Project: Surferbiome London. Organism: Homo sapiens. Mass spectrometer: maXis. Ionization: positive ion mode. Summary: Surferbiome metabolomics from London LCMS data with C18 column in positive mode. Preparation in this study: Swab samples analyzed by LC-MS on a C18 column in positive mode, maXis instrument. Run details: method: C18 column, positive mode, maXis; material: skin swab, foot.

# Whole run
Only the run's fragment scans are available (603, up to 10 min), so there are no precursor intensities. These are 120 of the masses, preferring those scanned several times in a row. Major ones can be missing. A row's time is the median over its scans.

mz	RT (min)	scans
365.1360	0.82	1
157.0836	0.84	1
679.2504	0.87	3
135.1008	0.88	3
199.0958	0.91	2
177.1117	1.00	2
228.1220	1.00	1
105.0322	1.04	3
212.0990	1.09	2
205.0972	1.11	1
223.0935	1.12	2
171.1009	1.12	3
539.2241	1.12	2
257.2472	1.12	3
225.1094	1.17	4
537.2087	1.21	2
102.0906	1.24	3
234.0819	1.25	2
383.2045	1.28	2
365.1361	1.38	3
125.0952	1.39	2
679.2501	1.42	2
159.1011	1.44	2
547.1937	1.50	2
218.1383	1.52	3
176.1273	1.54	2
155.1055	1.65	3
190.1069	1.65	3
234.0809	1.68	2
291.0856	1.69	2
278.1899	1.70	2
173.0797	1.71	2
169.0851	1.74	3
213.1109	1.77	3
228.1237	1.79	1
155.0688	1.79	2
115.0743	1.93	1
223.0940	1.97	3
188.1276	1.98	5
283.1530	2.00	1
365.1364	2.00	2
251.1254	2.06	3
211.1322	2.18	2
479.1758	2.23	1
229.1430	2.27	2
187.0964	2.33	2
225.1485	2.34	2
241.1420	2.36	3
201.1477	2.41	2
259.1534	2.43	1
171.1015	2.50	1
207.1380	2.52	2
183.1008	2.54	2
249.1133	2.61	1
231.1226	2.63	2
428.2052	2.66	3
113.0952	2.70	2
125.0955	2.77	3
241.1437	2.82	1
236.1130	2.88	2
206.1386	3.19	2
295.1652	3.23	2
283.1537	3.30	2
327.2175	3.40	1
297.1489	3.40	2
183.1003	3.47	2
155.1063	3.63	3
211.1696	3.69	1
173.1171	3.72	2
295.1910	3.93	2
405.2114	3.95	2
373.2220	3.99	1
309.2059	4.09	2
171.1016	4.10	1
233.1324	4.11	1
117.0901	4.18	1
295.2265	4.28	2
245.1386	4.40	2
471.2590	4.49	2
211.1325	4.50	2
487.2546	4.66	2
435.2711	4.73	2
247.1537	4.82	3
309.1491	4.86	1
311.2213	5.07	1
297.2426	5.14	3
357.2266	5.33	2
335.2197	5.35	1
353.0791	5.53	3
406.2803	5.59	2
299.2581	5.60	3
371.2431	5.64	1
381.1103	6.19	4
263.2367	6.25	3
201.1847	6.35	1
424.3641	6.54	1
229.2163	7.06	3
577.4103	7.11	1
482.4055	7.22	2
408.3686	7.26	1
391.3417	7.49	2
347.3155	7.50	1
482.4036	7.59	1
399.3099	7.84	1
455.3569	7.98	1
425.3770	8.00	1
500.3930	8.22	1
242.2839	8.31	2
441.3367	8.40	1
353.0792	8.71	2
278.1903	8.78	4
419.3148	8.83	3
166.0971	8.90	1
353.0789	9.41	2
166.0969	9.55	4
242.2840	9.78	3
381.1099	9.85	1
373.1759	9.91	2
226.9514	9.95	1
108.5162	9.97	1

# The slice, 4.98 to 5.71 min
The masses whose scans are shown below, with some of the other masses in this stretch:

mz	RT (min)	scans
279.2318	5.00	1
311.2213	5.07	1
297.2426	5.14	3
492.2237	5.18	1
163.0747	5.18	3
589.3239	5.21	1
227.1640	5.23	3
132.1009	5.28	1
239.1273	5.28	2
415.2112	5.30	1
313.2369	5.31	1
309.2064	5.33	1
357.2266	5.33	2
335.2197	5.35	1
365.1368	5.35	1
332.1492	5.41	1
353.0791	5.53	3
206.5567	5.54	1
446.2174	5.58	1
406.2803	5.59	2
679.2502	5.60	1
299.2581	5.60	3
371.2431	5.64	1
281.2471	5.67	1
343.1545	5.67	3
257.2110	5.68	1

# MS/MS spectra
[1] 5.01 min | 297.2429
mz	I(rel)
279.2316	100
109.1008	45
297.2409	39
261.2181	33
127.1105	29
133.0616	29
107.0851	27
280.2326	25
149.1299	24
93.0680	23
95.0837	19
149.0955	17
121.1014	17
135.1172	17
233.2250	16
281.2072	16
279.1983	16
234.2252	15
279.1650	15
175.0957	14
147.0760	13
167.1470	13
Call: Composition C18H33O3+; not identified further.

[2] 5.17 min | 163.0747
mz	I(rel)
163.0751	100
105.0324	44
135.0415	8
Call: Ion formula probably C10H11O2+. This scan alone may not settle the call.
Possible structures (probability):
Allyl benzoate, C=CCOC(=O)c1ccccc1 as [M+H]+, p=0.30
Benzoylacetone, CC(=O)CC(=O)c1ccccc1 as [M+H]+, p=0.09
3-hydroxypropyl benzoate, O=C(OCCCO)c1ccccc1 as [M+H-H2O]+, p=0.05
something else, p=0.56
Peak formulas, by exact mass:
105.0324 = C7H5O+ loss of C3H6O
163.0751 = C10H11O2+ precursor

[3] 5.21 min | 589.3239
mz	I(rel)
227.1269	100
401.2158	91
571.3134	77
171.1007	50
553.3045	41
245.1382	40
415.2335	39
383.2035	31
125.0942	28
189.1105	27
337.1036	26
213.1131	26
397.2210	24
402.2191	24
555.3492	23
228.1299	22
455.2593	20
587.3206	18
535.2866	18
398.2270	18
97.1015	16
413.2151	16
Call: Ion formula probably C29H49O12+.
Peak formulas, by exact mass:
97.1015 = C7H13+
171.1007 = C9H15O3+
189.1105 = C9H17O4+
227.1269 = C12H19O4+
245.1382 = C12H21O5+
383.2035 = C20H31O7+
397.2210 = C21H33O7+
398.2270 = C21H34O7+•
401.2158 = C20H33O8+
413.2151 = C21H33O8+
415.2335 = C21H35O8+
455.2593 = C24H39O8+
535.2866 = C29H43O9+ loss of 3 H2O

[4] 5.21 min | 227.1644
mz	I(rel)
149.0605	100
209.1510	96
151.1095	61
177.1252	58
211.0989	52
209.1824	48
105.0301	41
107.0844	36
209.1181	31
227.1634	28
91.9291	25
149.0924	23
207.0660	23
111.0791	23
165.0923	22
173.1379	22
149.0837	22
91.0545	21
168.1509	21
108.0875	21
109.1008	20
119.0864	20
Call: Ion formula probably C13H23O3+. Much of the strong signal is not assigned to this ion.

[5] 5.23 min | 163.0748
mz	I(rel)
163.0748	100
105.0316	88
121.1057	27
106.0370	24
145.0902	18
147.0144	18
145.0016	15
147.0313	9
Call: Composition C10H11O2+; not identified further. This scan alone may not settle the call. Much of the strong signal is not assigned to this ion.

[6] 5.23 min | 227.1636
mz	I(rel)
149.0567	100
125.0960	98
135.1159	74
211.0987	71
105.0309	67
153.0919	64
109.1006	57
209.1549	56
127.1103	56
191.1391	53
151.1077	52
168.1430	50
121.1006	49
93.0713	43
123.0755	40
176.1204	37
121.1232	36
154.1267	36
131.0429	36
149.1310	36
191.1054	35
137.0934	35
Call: Ion formula probably C13H23O3+. Much of the strong signal is not assigned to this ion.

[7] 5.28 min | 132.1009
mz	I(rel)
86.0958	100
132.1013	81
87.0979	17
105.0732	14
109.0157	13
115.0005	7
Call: Neutral losses: CH2O2 to 86.0958. Small ions: 86.0958 C5H12N+. Often a marker: 86.0958 (leucine or isoleucine immonium); isomers are possible. Formula: undetermined. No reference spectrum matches.

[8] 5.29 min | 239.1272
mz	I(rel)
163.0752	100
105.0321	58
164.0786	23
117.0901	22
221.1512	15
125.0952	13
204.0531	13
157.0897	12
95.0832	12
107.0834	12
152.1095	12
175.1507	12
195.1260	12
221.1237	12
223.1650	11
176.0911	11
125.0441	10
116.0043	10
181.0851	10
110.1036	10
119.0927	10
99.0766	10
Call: Likely formula C13H18O4 ([M+H]+, ion C13H19O4+).
Possible structures for C13H18O4 [M+H]+ (probability):
1-(2-hydroxypropoxy)propan-2-yl benzoate, CC(O)COCC(C)OC(=O)c1ccccc1, p=0.29
1-(1-hydroxypropan-2-yloxy)propan-2-yl benzoate, CC(CO)OCC(C)OC(=O)c1ccccc1, p=0.06
something else, p=0.65
Peak formulas, by exact mass:
105.0321 = C7H5O+
117.0901 = C6H13O2+
125.0952 = C8H13O+
163.0752 = C10H11O2+ loss of C3H8O2
181.0851 = C10H13O3+ loss of C3H6O

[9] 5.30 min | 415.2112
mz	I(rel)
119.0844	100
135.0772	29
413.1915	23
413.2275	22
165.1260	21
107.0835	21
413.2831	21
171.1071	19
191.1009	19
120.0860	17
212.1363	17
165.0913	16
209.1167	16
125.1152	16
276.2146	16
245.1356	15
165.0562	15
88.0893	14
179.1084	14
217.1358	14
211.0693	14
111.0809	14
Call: Ion formula probably C24H31O6+. Much of the strong signal is not assigned to this ion.

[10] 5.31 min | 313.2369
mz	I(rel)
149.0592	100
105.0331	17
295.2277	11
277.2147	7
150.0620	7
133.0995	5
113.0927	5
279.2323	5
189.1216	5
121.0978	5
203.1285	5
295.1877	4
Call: Ion formula probably C18H33O4+.
Peak formulas, by exact mass:
105.0331 = C7H5O+
149.0592 = C9H9O2+
277.2147 = C18H29O2+ loss of 2 H2O

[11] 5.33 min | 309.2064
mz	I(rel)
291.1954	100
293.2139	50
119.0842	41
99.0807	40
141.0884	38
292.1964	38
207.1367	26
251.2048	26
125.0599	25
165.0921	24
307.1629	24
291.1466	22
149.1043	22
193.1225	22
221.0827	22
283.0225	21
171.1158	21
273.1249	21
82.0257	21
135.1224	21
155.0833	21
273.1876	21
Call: Composition C18H29O4+; not identified further. Much of the strong signal is not assigned to this ion.

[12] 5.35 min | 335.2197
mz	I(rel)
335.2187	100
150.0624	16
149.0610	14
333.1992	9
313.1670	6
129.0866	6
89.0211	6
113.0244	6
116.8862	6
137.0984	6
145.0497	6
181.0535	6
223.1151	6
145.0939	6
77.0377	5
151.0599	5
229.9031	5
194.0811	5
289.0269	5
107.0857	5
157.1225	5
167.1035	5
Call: Ion formula probably C18H32NaO4+. This scan alone may not settle the call.

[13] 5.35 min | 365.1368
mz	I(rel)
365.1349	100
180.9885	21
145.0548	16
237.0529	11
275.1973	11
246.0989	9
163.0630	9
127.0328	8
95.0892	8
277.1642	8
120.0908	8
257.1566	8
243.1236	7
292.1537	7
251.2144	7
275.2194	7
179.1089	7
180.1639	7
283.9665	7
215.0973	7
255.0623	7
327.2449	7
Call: Ion formula probably C20H22NaO5+.

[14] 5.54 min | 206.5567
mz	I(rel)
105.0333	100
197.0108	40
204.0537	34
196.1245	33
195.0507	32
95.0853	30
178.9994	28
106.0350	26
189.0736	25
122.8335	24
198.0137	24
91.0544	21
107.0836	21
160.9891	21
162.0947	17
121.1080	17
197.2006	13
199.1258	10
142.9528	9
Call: Formula: undetermined. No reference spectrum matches.

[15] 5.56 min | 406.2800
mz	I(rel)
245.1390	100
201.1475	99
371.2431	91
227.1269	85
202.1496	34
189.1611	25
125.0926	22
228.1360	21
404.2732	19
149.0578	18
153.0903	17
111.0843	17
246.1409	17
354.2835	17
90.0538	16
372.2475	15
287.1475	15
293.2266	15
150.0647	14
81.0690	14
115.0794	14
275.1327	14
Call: Composition C20H40NO7+; not identified further. This scan alone may not settle the call.

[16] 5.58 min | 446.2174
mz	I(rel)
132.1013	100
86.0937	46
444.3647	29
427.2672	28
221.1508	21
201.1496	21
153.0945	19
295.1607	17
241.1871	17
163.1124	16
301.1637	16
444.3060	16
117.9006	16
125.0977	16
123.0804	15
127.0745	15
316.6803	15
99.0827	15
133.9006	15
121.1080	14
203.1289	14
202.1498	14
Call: Ion formula probably C24H32NO7+.

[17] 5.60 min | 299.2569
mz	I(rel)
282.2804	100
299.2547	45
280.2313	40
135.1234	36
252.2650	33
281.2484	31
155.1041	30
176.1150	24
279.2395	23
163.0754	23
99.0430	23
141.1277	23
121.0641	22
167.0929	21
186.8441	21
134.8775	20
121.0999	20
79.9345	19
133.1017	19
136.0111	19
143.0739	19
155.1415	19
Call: Composition C18H35O3+; not identified further. This scan alone may not settle the call. Much of the strong signal is not assigned to this ion.

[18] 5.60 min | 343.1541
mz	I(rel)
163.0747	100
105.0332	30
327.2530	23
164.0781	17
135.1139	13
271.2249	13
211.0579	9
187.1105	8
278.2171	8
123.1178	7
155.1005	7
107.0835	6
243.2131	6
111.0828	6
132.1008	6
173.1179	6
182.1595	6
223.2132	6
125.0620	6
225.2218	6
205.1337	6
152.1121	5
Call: [M+H]+ of C20H22O5; probably Di(propylene glycol) dibenzoate, CC(COCC(C)OC(=O)c1ccccc1)OC(=O)c1ccccc1 or a near isomer.
Possible structures for C20H22O5 [M+H]+ (probability):
Di(propylene glycol) dibenzoate, CC(COCC(C)OC(=O)c1ccccc1)OC(=O)c1ccccc1, p=0.43
3-(3-benzoyloxypropoxy)propyl benzoate, O=C(OCCCOCCCOC(=O)c1ccccc1)c1ccccc1, p=0.07
2-(2-benzoyloxypropoxy)propyl benzoate, CC(COC(=O)c1ccccc1)OCC(C)OC(=O)c1ccccc1, p=0.06
something else, p=0.44
Peak formulas, by exact mass:
105.0332 = C7H5O+
163.0747 = C10H11O2+
187.1105 = C13H15O+

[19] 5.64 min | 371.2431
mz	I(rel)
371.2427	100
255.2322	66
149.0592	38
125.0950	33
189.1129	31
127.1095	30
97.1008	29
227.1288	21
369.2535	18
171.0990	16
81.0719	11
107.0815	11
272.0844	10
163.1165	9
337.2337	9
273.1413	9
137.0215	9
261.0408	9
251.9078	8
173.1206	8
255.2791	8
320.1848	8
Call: Ion formula probably C20H35O6+. This scan alone may not settle the call.

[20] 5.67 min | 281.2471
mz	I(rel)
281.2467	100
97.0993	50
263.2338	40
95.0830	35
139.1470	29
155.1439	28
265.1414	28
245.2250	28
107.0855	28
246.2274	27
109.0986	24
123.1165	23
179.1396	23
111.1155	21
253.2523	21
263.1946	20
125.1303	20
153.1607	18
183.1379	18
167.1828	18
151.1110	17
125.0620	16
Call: Composition C18H33O2+; not identified further.

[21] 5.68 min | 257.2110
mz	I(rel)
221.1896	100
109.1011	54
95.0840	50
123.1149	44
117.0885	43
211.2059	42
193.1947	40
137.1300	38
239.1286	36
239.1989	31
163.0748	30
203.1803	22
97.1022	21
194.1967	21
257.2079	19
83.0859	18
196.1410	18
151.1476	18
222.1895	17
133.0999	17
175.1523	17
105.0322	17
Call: Composition C15H29O3+; not identified further.

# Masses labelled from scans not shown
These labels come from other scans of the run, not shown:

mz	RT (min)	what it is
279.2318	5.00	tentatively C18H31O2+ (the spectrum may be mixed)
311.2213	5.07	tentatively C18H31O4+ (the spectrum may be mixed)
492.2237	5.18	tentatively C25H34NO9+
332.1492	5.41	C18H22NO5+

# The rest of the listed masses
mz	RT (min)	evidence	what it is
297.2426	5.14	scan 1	probably C18H33O3+
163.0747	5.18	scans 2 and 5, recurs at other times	tentatively C10H11O2+ (perhaps background, or a peak's tail)
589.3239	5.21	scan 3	tentatively C29H49O12+
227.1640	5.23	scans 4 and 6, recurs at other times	tentatively C13H23O3+ (the spectrum may be mixed) (perhaps background, or a peak's tail)
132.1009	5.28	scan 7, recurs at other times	no label (perhaps background, or a peak's tail)
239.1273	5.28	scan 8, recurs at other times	probably C13H18O4 [M+H]+ (perhaps background, or a peak's tail)
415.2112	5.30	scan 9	tentatively C24H31O6+ (the spectrum may be mixed)
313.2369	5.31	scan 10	tentatively C18H33O4+
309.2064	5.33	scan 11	probably C18H29O4+ (the spectrum may be mixed)
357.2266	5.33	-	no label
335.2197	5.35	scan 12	tentatively C18H32NaO4+
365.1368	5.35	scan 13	tentatively C20H22NaO5+
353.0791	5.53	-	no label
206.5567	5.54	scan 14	no label
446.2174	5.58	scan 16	tentatively C24H32NO7+
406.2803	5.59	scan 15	probably C20H40NO7+
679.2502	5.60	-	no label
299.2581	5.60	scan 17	probably C18H35O3+ (the spectrum may be mixed)
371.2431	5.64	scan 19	tentatively C20H35O6+
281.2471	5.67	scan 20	probably C18H33O2+
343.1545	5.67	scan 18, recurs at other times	likely Di(propylene glycol) dibenzoate or an isomer, C20H22O5 [M+H]+, usually a lab contaminant (perhaps background, or a peak's tail)
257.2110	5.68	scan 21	probably C15H29O3+